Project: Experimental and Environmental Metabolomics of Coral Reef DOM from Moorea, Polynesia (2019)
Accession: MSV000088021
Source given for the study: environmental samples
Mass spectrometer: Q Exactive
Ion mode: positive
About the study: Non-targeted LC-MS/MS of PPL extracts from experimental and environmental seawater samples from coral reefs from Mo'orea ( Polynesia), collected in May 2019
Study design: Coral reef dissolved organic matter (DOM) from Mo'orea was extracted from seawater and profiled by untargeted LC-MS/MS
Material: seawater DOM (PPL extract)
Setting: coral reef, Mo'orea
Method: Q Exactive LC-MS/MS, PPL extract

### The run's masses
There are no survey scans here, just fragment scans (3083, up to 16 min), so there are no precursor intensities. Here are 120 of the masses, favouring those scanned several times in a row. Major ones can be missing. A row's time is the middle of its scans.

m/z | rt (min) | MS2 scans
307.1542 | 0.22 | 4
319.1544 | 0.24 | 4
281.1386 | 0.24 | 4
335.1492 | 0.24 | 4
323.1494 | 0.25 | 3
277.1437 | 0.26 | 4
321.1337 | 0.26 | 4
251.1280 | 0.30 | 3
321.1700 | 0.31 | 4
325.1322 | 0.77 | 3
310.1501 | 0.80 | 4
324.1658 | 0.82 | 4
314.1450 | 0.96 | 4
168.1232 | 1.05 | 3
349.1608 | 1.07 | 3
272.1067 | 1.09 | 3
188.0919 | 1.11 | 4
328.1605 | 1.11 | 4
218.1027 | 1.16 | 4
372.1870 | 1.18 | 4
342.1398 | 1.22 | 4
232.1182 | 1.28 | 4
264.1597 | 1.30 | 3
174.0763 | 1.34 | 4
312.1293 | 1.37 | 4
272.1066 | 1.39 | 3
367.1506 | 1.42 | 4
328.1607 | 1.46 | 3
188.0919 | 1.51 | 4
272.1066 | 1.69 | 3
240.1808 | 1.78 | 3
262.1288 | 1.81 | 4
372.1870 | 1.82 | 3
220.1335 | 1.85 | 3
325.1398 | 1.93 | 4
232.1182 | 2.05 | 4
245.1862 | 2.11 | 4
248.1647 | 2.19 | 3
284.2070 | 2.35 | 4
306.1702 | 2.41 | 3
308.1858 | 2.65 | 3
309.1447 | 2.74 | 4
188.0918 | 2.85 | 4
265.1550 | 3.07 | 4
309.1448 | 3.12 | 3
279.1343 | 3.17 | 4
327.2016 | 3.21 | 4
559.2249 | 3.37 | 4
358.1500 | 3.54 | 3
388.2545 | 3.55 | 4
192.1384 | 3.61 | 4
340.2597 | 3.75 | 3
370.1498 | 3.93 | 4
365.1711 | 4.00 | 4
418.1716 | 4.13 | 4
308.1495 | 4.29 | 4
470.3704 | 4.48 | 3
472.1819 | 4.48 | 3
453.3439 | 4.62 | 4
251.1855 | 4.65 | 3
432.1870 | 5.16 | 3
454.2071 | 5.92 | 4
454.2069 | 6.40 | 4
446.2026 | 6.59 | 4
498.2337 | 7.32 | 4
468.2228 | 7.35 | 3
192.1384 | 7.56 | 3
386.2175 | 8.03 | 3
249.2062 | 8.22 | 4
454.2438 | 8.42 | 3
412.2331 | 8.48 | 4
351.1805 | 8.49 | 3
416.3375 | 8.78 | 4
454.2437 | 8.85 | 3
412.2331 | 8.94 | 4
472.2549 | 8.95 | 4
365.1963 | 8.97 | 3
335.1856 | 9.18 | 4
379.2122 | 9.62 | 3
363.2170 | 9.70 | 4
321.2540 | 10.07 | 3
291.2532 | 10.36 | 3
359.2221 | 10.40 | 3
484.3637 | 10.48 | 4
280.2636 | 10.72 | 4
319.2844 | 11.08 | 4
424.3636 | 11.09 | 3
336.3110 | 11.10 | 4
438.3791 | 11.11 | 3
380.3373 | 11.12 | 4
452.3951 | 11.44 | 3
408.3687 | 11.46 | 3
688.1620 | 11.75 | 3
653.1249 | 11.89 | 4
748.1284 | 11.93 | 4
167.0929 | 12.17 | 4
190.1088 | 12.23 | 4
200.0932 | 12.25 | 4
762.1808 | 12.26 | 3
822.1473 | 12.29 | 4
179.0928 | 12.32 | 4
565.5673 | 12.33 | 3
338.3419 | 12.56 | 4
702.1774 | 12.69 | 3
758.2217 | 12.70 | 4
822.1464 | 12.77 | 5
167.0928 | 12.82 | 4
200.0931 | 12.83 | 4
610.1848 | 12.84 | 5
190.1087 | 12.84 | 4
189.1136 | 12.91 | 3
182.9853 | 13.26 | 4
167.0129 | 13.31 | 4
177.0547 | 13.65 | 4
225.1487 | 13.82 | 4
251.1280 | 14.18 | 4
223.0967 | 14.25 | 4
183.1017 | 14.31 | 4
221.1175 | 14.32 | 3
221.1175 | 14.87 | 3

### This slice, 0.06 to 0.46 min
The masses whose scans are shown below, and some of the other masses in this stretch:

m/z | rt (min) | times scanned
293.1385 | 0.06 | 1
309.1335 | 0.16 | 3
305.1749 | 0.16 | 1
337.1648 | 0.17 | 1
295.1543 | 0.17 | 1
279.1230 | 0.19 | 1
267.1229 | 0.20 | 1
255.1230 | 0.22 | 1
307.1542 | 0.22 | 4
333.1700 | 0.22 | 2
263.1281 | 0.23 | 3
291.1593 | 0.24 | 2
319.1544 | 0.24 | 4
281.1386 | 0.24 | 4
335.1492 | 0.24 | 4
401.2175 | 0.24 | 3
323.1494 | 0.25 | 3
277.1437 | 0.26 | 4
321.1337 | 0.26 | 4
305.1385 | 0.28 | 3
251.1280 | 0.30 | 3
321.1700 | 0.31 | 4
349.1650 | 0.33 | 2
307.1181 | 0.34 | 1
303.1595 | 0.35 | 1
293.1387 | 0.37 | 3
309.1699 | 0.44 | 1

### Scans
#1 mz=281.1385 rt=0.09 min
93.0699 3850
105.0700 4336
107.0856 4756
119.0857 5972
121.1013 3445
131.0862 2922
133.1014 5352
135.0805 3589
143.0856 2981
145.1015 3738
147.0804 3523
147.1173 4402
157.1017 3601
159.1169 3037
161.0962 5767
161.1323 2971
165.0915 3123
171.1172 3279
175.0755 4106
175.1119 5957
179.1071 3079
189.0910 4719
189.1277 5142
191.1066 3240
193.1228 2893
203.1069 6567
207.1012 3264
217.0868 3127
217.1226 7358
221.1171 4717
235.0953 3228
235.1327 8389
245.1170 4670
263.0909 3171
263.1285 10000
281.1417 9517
Level 3: C15H20O5 | [M+H]+ | CC1C(=O)OC2C1CCC1(C)C(=O)C(=O)C(O)C(C)C21 or isomer.
Fragment ions:
93.0699 C7H9+
105.0700 C8H9+
107.0856 C8H11+
119.0857 C9H11+
121.1013 C9H13+
131.0862 C10H11+
133.1014 C10H13+
135.0805 C9H11O+
143.0856 C11H11+
145.1015 C11H13+
147.0804 C10H11O+
147.1173 C11H15+
157.1017 C12H13+
161.0962 C11H13O+
161.1323 C12H17+
165.0915 C10H13O2+
171.1172 C13H15+
175.0755 C11H11O2+
175.1119 C12H15O+
189.0910 C12H13O2+
189.1277 C13H17O+
191.1066 C12H15O2+
217.1226 C14H17O2+
235.1327 C14H19O3+
245.1170 C15H17O3+
263.1285 C15H19O4+
281.1417 C15H21O5+ precursor

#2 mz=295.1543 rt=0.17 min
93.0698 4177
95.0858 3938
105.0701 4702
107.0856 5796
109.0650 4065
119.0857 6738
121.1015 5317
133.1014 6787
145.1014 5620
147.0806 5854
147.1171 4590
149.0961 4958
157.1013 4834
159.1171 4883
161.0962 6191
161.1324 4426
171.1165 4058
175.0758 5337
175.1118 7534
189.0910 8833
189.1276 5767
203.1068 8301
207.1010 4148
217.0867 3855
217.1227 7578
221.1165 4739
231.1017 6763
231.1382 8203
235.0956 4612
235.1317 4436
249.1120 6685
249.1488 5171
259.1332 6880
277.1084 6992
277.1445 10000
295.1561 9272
Level 3: related to the [M+H]+ ion of Damsin, C=C1C(=O)OC2C1CCC(C)C1CCC(=O)C12C, with +CH2O2 (+46.0055 Da). Formula C16H22O5, [M+H]+. The link is tentative.
Fragment ions:
93.0698 C7H9+
95.0858 C7H11+
105.0701 C8H9+
107.0856 C8H11+
109.0650 C7H9O+
119.0857 C9H11+
121.1015 C9H13+
133.1014 C10H13+
145.1014 C11H13+
147.0806 C10H11O+
147.1171 C11H15+
157.1013 C12H13+
159.1171 C12H15+
161.0962 C11H13O+
161.1324 C12H17+
171.1165 C13H15+
175.0758 C11H11O2+
175.1118 C12H15O+
189.0910 C12H13O2+
189.1276 C13H17O+
203.1068 C13H15O2+
207.1010 C12H15O3+
217.0867 C13H13O3+
217.1227 C14H17O2+
221.1165 C13H17O3+
231.1382 C15H19O2+
249.1488 C15H21O3+
259.1332 C16H19O3+
277.1445 C16H21O4+
295.1561 C16H23O5+ precursor

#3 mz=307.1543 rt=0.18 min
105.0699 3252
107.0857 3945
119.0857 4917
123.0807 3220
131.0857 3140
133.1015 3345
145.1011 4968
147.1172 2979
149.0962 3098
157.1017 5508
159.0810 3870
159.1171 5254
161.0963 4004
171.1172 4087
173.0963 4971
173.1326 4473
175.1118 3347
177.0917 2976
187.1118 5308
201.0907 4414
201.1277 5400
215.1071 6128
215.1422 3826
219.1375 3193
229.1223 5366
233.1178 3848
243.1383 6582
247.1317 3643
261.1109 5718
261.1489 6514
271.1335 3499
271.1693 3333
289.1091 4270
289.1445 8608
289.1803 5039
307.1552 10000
Ion C17H23O5+, likely [M+H]+ of C17H22O5; structure open. Confidence 0.77.
Fragment ions:
105.0699 C8H9+
107.0857 C8H11+
119.0857 C9H11+
123.0807 C8H11O+
131.0857 C10H11+
133.1015 C10H13+
145.1011 C11H13+
147.1172 C11H15+
149.0962 C10H13O+
157.1017 C12H13+
159.0810 C11H11O+
159.1171 C12H15+
161.0963 C11H13O+
171.1172 C13H15+
173.0963 C12H13O+
173.1326 C13H17+
175.1118 C12H15O+
177.0917 C11H13O2+
187.1118 C13H15O+
201.0907 C13H13O2+
201.1277 C14H17O+
215.1071 C14H15O2+
219.1375 C14H19O2+
229.1223 C15H17O2+
233.1178 C14H17O3+
243.1383 C16H19O2+
261.1489 C16H21O3+
271.1335 C17H19O3+
289.1445 C17H21O4+
307.1552 C17H23O5+ precursor

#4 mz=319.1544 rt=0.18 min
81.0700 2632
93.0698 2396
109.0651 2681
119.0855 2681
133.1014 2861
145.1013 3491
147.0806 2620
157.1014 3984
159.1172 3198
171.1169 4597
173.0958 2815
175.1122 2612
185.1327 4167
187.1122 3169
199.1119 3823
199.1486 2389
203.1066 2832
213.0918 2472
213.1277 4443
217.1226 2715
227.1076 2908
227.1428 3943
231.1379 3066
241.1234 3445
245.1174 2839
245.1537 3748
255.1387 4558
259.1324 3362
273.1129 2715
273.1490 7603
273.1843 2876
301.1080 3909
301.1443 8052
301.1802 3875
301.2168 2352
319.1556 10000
The ion is C18H23O5+. Confidence 1.00.
Fragment ions:
81.0700 C6H9+
93.0698 C7H9+
109.0651 C7H9O+
119.0855 C9H11+
133.1014 C10H13+
145.1013 C11H13+
147.0806 C10H11O+
157.1014 C12H13+
159.1172 C12H15+
171.1169 C13H15+
173.0958 C12H13O+
175.1122 C12H15O+
185.1327 C14H17+
187.1122 C13H15O+
199.1119 C14H15O+
199.1486 C15H19+
203.1066 C13H15O2+
213.0918 C14H13O2+
213.1277 C15H17O+
217.1226 C14H17O2+
227.1076 C15H15O2+
227.1428 C16H19O+
231.1379 C15H19O2+
241.1234 C16H17O2+
245.1174 C15H17O3+
245.1537 C16H21O2+
255.1387 C17H19O2+
259.1324 C16H19O3+
273.1129 C16H17O4+
273.1490 C17H21O3+
301.1443 C18H21O4+
319.1556 C18H23O5+ precursor

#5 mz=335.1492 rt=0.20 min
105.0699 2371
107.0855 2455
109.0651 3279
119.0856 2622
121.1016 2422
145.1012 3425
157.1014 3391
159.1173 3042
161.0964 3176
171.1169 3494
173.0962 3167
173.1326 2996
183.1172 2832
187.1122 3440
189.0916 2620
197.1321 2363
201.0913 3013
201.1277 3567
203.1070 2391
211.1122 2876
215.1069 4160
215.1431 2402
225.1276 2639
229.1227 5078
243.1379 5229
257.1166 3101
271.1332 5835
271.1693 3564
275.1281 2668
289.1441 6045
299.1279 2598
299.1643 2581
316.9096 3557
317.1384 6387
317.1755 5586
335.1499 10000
Ion C18H23O6+, likely [M+H]+ of C18H22O6; structure open. Confidence 0.73.
Fragment ions:
105.0699 C8H9+
107.0855 C8H11+
109.0651 C7H9O+
119.0856 C9H11+
121.1016 C9H13+
145.1012 C11H13+
157.1014 C12H13+
159.1173 C12H15+
161.0964 C11H13O+
171.1169 C13H15+
173.0962 C12H13O+
173.1326 C13H17+
183.1172 C14H15+
187.1122 C13H15O+
189.0916 C12H13O2+
197.1321 C15H17+
201.0913 C13H13O2+
201.1277 C14H17O+
203.1070 C13H15O2+
211.1122 C15H15O+
215.1069 C14H15O2+
215.1431 C15H19O+
225.1276 C16H17O+
229.1227 C15H17O2+
243.1379 C16H19O2+
257.1166 C16H17O3+
271.1332 C17H19O3+
275.1281 C16H19O4+
289.1441 C17H21O4+
299.1279 C18H19O4+
317.1384 C18H21O5+
335.1499 C18H23O6+ precursor

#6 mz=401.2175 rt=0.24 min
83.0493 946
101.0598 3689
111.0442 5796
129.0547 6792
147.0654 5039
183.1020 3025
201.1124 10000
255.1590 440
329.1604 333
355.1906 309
The ion is C20H33O8+. Confidence 1.00. Class: Carboxylic acids and derivatives.
Fragment ions:
83.0493 C5H7O+
101.0598 C5H9O2+
111.0442 C6H7O2+
129.0547 C6H9O3+
147.0654 C6H11O4+
183.1020 C10H15O3+
201.1124 C10H17O4+
255.1590 C14H23O4+

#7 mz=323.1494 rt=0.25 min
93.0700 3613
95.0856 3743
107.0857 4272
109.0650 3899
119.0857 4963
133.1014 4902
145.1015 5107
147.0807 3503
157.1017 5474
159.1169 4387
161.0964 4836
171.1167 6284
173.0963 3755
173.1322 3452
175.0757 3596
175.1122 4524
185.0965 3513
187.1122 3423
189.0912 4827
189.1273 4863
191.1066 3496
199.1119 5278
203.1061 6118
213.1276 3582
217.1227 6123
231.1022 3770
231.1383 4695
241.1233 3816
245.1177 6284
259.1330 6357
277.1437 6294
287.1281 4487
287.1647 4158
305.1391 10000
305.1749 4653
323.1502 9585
Ion C17H23O6+, likely [M+H]+ of C17H22O6; structure open. Confidence 0.87.
Fragment ions:
93.0700 C7H9+
95.0856 C7H11+
107.0857 C8H11+
109.0650 C7H9O+
119.0857 C9H11+
133.1014 C10H13+
145.1015 C11H13+
147.0807 C10H11O+
157.1017 C12H13+
159.1169 C12H15+
161.0964 C11H13O+
171.1167 C13H15+
173.0963 C12H13O+
173.1322 C13H17+
175.0757 C11H11O2+
175.1122 C12H15O+
185.0965 C13H13O+
187.1122 C13H15O+
189.0912 C12H13O2+
189.1273 C13H17O+
191.1066 C12H15O2+
199.1119 C14H15O+
203.1061 C13H15O2+
213.1276 C15H17O+
217.1227 C14H17O2+
231.1022 C14H15O3+
231.1383 C15H19O2+
241.1233 C16H17O2+
245.1177 C15H17O3+
259.1330 C16H19O3+
277.1437 C16H21O4+
287.1281 C17H19O4+
305.1391 C17H21O5+
323.1502 C17H23O6+ precursor

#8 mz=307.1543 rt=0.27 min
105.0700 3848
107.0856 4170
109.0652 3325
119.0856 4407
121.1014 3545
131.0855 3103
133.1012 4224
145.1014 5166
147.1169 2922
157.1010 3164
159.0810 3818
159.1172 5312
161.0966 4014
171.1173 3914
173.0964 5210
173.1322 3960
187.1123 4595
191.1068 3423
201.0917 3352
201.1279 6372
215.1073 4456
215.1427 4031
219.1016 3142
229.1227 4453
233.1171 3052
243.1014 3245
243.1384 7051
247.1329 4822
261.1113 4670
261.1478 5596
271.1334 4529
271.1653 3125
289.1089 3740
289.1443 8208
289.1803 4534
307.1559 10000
Ion C17H23O5+, likely [M+H]+ of C17H22O5; structure open. Confidence 0.78.
Fragment ions:
105.0700 C8H9+
107.0856 C8H11+
109.0652 C7H9O+
119.0856 C9H11+
121.1014 C9H13+
131.0855 C10H11+
133.1012 C10H13+
145.1014 C11H13+
147.1169 C11H15+
157.1010 C12H13+
159.0810 C11H11O+
159.1172 C12H15+
161.0966 C11H13O+
171.1173 C13H15+
173.0964 C12H13O+
173.1322 C13H17+
187.1123 C13H15O+
191.1068 C12H15O2+
201.0917 C13H13O2+
201.1279 C14H17O+
215.1073 C14H15O2+
215.1427 C15H19O+
219.1016 C13H15O3+
229.1227 C15H17O2+
233.1171 C14H17O3+
243.1014 C15H15O3+
243.1384 C16H19O2+
247.1329 C15H19O3+
271.1334 C17H19O3+
289.1443 C17H21O4+
307.1559 C17H23O5+ precursor

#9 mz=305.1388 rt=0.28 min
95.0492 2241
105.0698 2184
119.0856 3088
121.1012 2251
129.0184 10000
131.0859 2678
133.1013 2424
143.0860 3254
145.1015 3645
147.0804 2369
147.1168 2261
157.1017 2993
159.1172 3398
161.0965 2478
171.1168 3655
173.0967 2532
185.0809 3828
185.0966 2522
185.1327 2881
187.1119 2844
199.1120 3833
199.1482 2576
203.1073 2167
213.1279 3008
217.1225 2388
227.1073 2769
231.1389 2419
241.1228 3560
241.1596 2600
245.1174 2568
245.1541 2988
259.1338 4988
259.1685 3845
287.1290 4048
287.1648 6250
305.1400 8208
Comes out with scan 7, and the two masses fit one molecule, C17H22O6, as [M+H]+ there and [M+H-H2O]+ here. So this ion is probably C17H21O5+.
Fragment ions:
95.0492 C6H7O+
105.0698 C8H9+
119.0856 C9H11+
121.1012 C9H13+
129.0184 C5H5O4+
131.0859 C10H11+
133.1013 C10H13+
143.0860 C11H11+
145.1015 C11H13+
147.0804 C10H11O+
147.1168 C11H15+
157.1017 C12H13+
159.1172 C12H15+
161.0965 C11H13O+
171.1168 C13H15+
173.0967 C12H13O+
185.0809 C9H13O4+
185.0966 C13H13O+
185.1327 C14H17+
187.1119 C13H15O+
199.1120 C14H15O+
199.1482 C15H19+
203.1073 C13H15O2+
213.1279 C15H17O+
217.1225 C14H17O2+
227.1073 C15H15O2+
231.1389 C15H19O2+
241.1228 C16H17O2+
245.1174 C15H17O3+
259.1338 C16H19O3+
287.1290 C17H19O4+
305.1400 C17H21O5+ precursor

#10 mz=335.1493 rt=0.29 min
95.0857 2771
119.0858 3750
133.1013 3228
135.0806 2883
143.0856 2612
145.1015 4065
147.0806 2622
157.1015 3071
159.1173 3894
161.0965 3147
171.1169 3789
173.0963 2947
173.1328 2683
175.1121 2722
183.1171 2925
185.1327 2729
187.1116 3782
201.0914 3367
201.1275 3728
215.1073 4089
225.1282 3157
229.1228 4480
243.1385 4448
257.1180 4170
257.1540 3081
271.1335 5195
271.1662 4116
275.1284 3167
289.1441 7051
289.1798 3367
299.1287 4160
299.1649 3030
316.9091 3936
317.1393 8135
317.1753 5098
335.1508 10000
Ion C18H23O6+, likely [M+H]+ of C18H22O6; structure open. Confidence 0.73.
Fragment ions:
95.0857 C7H11+
119.0858 C9H11+
133.1013 C10H13+
135.0806 C9H11O+
143.0856 C11H11+
145.1015 C11H13+
147.0806 C10H11O+
157.1015 C12H13+
159.1173 C12H15+
161.0965 C11H13O+
171.1169 C13H15+
173.0963 C12H13O+
173.1328 C13H17+
175.1121 C12H15O+
183.1171 C14H15+
185.1327 C14H17+
187.1116 C13H15O+
201.0914 C13H13O2+
201.1275 C14H17O+
215.1073 C14H15O2+
225.1282 C16H17O+
229.1228 C15H17O2+
243.1385 C16H19O2+
257.1180 C16H17O3+
257.1540 C17H21O2+
271.1335 C17H19O3+
275.1284 C16H19O4+
289.1441 C17H21O4+
299.1287 C18H19O4+
317.1393 C18H21O5+
335.1508 C18H23O6+ precursor

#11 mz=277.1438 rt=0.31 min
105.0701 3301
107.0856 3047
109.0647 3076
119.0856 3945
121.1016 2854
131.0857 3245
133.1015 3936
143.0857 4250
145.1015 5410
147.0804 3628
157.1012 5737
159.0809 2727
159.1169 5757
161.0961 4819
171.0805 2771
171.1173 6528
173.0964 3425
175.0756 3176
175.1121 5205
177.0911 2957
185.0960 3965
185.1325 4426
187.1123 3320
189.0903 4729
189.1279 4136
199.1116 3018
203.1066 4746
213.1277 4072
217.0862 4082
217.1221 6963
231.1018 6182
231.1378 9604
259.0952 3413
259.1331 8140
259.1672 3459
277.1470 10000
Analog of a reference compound (CC(C(=O)O)=C1CCC2(C)CCC(=O)C(C)C2C1=O); mass difference +12.0000, +C. Ion C16H21O4+, neutral C16H20O4. The formula is firmer than the structure.
Fragment ions:
105.0701 C8H9+
107.0856 C8H11+
109.0647 C7H9O+
119.0856 C9H11+
121.1016 C9H13+
131.0857 C10H11+
133.1015 C10H13+
143.0857 C11H11+
145.1015 C11H13+
147.0804 C10H11O+
157.1012 C12H13+
159.0809 C11H11O+
159.1169 C12H15+
161.0961 C11H13O+
171.0805 C12H11O+
171.1173 C13H15+
173.0964 C12H13O+
175.1121 C12H15O+
177.0911 C11H13O2+
185.0960 C13H13O+
185.1325 C14H17+
187.1123 C13H15O+
189.0903 C12H13O2+
189.1279 C13H17O+
203.1066 C13H15O2+
213.1277 C15H17O+
217.1221 C14H17O2+
231.1378 C15H19O2+
259.1331 C16H19O3+
277.1470 C16H21O4+ precursor

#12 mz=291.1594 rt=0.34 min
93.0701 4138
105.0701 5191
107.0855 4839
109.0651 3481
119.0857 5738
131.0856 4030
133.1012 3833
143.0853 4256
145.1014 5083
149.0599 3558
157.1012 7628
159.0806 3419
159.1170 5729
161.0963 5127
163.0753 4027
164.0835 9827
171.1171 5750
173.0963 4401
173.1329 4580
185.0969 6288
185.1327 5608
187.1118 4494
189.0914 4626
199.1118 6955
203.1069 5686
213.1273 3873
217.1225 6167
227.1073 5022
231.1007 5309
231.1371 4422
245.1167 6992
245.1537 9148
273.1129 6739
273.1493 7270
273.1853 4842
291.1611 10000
The ion is C17H23O4+. Confidence 1.00.
Fragment ions:
93.0701 C7H9+
105.0701 C8H9+
107.0855 C8H11+
109.0651 C7H9O+
119.0857 C9H11+
131.0856 C10H11+
133.1012 C10H13+
143.0853 C11H11+
145.1014 C11H13+
149.0599 C9H9O2+
157.1012 C12H13+
159.0806 C11H11O+
159.1170 C12H15+
161.0963 C11H13O+
163.0753 C10H11O2+
164.0835 C10H12O2+•
171.1171 C13H15+
173.0963 C12H13O+
173.1329 C13H17+
185.0969 C13H13O+
185.1327 C14H17+
187.1118 C13H15O+
189.0914 C12H13O2+
199.1118 C14H15O+
203.1069 C13H15O2+
213.1273 C15H17O+
217.1225 C14H17O2+
227.1073 C15H15O2+
245.1167 C15H17O3+
245.1537 C16H21O2+
273.1493 C17H21O3+
291.1611 C17H23O4+ precursor

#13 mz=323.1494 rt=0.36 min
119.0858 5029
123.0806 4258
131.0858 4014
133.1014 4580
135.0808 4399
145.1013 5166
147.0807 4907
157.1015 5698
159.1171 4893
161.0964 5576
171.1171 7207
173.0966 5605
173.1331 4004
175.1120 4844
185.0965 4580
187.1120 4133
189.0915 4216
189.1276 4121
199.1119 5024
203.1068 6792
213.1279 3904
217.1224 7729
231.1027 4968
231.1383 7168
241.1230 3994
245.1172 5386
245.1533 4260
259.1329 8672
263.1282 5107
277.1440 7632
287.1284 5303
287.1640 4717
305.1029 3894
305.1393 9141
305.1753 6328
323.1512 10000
Ion C17H23O6+, likely [M+H]+ of C17H22O6; structure open. Confidence 0.89.
Fragment ions:
119.0858 C9H11+
123.0806 C8H11O+
131.0858 C10H11+
133.1014 C10H13+
135.0808 C9H11O+
145.1013 C11H13+
147.0807 C10H11O+
157.1015 C12H13+
159.1171 C12H15+
161.0964 C11H13O+
171.1171 C13H15+
173.0966 C12H13O+
173.1331 C13H17+
175.1120 C12H15O+
185.0965 C13H13O+
187.1120 C13H15O+
189.0915 C12H13O2+
189.1276 C13H17O+
199.1119 C14H15O+
203.1068 C13H15O2+
213.1279 C15H17O+
217.1224 C14H17O2+
231.1027 C14H15O3+
231.1383 C15H19O2+
241.1230 C16H17O2+
245.1172 C15H17O3+
245.1533 C16H21O2+
259.1329 C16H19O3+
263.1282 C15H19O4+
277.1440 C16H21O4+
287.1284 C17H19O4+
305.1393 C17H21O5+
323.1512 C17H23O6+ precursor

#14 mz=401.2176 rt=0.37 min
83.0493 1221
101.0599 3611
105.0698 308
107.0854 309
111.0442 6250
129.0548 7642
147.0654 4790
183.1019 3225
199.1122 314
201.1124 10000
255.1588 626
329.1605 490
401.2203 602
The ion is C20H33O8+. Confidence 1.00. Class: Carboxylic acids and derivatives.
Fragment ions:
83.0493 C5H7O+
101.0599 C5H9O2+
111.0442 C6H7O2+
129.0548 C6H9O3+
147.0654 C6H11O4+
183.1019 C10H15O3+
201.1124 C10H17O4+
255.1588 C14H23O4+
329.1605 C16H25O7+
401.2203 C20H33O8+ precursor

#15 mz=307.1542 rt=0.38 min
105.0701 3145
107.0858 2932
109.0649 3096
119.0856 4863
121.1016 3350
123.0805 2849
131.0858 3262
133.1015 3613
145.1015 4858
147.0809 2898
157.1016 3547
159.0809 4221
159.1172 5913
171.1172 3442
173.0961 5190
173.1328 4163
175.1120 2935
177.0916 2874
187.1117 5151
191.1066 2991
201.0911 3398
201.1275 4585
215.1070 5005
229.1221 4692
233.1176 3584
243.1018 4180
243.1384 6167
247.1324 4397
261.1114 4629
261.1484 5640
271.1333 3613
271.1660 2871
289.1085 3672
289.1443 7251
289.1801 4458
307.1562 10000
Ion C17H23O5+, likely [M+H]+ of C17H22O5; structure open. Confidence 0.77.
Fragment ions:
105.0701 C8H9+
107.0858 C8H11+
109.0649 C7H9O+
119.0856 C9H11+
121.1016 C9H13+
123.0805 C8H11O+
131.0858 C10H11+
133.1015 C10H13+
145.1015 C11H13+
147.0809 C10H11O+
157.1016 C12H13+
159.0809 C11H11O+
159.1172 C12H15+
171.1172 C13H15+
173.0961 C12H13O+
173.1328 C13H17+
175.1120 C12H15O+
177.0916 C11H13O2+
187.1117 C13H15O+
191.1066 C12H15O2+
201.0911 C13H13O2+
201.1275 C14H17O+
215.1070 C14H15O2+
229.1221 C15H17O2+
233.1176 C14H17O3+
243.1018 C15H15O3+
243.1384 C16H19O2+
247.1324 C15H19O3+
261.1484 C16H21O3+
271.1333 C17H19O3+
289.1443 C17H21O4+
307.1562 C17H23O5+ precursor

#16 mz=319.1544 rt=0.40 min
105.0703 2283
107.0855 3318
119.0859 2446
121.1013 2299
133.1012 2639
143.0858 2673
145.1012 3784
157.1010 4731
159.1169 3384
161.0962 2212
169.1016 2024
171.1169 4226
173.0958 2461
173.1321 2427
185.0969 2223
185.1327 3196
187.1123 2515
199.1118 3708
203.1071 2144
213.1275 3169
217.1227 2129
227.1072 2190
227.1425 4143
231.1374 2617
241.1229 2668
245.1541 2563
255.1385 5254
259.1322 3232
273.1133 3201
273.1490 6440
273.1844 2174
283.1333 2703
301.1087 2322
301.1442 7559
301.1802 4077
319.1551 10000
The ion is C18H23O5+. Confidence 1.00.
Fragment ions:
105.0703 C8H9+
107.0855 C8H11+
119.0859 C9H11+
121.1013 C9H13+
133.1012 C10H13+
143.0858 C11H11+
145.1012 C11H13+
157.1010 C12H13+
159.1169 C12H15+
161.0962 C11H13O+
169.1016 C13H13+
171.1169 C13H15+
173.0958 C12H13O+
173.1321 C13H17+
185.0969 C13H13O+
185.1327 C14H17+
187.1123 C13H15O+
199.1118 C14H15O+
203.1071 C13H15O2+
213.1275 C15H17O+
217.1227 C14H17O2+
227.1072 C15H15O2+
227.1425 C16H19O+
231.1374 C15H19O2+
241.1229 C16H17O2+
245.1541 C16H21O2+
255.1385 C17H19O2+
273.1133 C16H17O4+
273.1490 C17H21O3+
283.1333 C18H19O3+
301.1442 C18H21O4+
319.1551 C18H23O5+ precursor

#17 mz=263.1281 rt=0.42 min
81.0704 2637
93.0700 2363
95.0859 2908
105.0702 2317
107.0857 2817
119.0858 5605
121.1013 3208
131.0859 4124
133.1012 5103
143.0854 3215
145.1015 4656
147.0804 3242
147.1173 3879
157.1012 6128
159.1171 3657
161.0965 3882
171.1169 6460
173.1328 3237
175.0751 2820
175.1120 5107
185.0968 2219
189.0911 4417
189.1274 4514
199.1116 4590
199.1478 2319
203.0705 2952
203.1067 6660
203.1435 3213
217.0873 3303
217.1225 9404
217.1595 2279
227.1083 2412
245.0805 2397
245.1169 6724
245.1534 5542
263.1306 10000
This mass peaks at the same time as that of scan 1, and together they fit one molecule, C15H20O5, as [M+H]+ there and [M+H-H2O]+ here. The ion is then C15H19O4+.
Fragment ions:
93.0700 C7H9+
95.0859 C7H11+
105.0702 C8H9+
107.0857 C8H11+
119.0858 C9H11+
121.1013 C9H13+
131.0859 C10H11+
133.1012 C10H13+
143.0854 C11H11+
145.1015 C11H13+
147.0804 C10H11O+
147.1173 C11H15+
157.1012 C12H13+
159.1171 C12H15+
161.0965 C11H13O+
171.1169 C13H15+
175.0751 C11H11O2+
175.1120 C12H15O+
185.0968 C13H13O+
189.0911 C12H13O2+
189.1274 C13H17O+
199.1116 C14H15O+
203.1067 C13H15O2+
217.1225 C14H17O2+
245.1169 C15H17O3+
263.1306 C15H19O4+ precursor

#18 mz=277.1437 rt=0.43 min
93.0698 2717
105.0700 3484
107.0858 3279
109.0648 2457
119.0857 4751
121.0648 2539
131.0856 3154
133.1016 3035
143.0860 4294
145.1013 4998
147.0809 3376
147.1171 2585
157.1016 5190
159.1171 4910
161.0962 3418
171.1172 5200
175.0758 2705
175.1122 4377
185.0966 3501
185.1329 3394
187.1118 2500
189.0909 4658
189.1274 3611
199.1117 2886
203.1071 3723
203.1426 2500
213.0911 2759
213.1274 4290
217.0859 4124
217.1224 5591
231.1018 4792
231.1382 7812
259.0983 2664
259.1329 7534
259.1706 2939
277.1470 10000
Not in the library, but it fragments like a known compound (CC(C(=O)O)=C1CCC2(C)CCC(=O)C(C)C2C1=O) offset by +12.0000 = +C. Formula C16H20O4, [M+H]+. Treat the relationship as a lead only.
Fragment ions:
93.0698 C7H9+
105.0700 C8H9+
107.0858 C8H11+
109.0648 C7H9O+
119.0857 C9H11+
121.0648 C8H9O+
131.0856 C10H11+
133.1016 C10H13+
143.0860 C11H11+
145.1013 C11H13+
147.0809 C10H11O+
147.1171 C11H15+
157.1016 C12H13+
159.1171 C12H15+
161.0962 C11H13O+
171.1172 C13H15+
175.1122 C12H15O+
185.0966 C13H13O+
185.1329 C14H17+
187.1118 C13H15O+
189.0909 C12H13O2+
189.1274 C13H17O+
203.1071 C13H15O2+
203.1426 C14H19O+
213.1274 C15H17O+
217.1224 C14H17O2+
231.1382 C15H19O2+
259.1329 C16H19O3+
277.1470 C16H21O4+ precursor

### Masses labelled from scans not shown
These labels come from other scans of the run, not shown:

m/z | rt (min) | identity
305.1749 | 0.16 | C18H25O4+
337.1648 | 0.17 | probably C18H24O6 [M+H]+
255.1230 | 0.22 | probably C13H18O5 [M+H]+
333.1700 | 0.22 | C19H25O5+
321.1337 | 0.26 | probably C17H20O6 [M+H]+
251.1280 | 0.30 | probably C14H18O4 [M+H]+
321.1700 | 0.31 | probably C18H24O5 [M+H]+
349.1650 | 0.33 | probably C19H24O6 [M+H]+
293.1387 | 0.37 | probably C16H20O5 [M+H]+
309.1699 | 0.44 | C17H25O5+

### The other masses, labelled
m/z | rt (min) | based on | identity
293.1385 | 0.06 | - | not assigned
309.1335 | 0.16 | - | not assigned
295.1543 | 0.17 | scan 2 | probably C16H22O5 [M+H]+
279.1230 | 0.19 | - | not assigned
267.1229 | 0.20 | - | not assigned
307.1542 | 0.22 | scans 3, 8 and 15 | probably C17H22O5 [M+H]+
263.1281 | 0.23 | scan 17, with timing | probably [M+H-H2O]+ of the molecule that gives 281.1386 (tentatively CC1C(=O)OC2C1CCC1(C)C(=O)C(=O)C(O)C(C)C21 or an isomer)
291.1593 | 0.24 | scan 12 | C17H23O4+
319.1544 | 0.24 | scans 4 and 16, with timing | probably [M+H-H2O]+ of the molecule that gives 337.1648 (C18H24O6)
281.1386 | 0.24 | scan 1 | tentatively CC1C(=O)OC2C1CCC1(C)C(=O)C(=O)C(O)C(C)C21 or an isomer, C15H20O5 [M+H]+
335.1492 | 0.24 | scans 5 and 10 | probably C18H22O6 [M+H]+
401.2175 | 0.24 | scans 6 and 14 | C20H33O8+
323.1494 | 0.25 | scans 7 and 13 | probably C17H22O6 [M+H]+
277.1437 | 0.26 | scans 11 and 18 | probably C16H20O4 [M+H]+
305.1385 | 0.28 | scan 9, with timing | probably [M+H-H2O]+ of the molecule that gives 323.1494 (C17H22O6)
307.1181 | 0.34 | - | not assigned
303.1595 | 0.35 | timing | probably [M+H-H2O]+ of the molecule that gives 321.1700 (C18H24O5)

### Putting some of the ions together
- At 0.17 min, 2 masses probably come from one molecule, C18H24O6: 337.1648 [M+H]+ and 319.1544 [M+H-H2O]+.
- At 0.24 min, 2 masses probably come from one molecule, tentatively CC1C(=O)OC2C1CCC1(C)C(=O)C(=O)C(O)C(C)C21 or an isomer (C15H20O5): 281.1386 [M+H]+ and 263.1281 [M+H-H2O]+.
- At 0.25 min, 2 masses probably come from one molecule, C17H22O6: 323.1494 [M+H]+ and 305.1385 [M+H-H2O]+.
- At 0.31 min, 2 masses probably come from one molecule, C18H24O5: 321.1700 [M+H]+ and 303.1595 [M+H-H2O]+.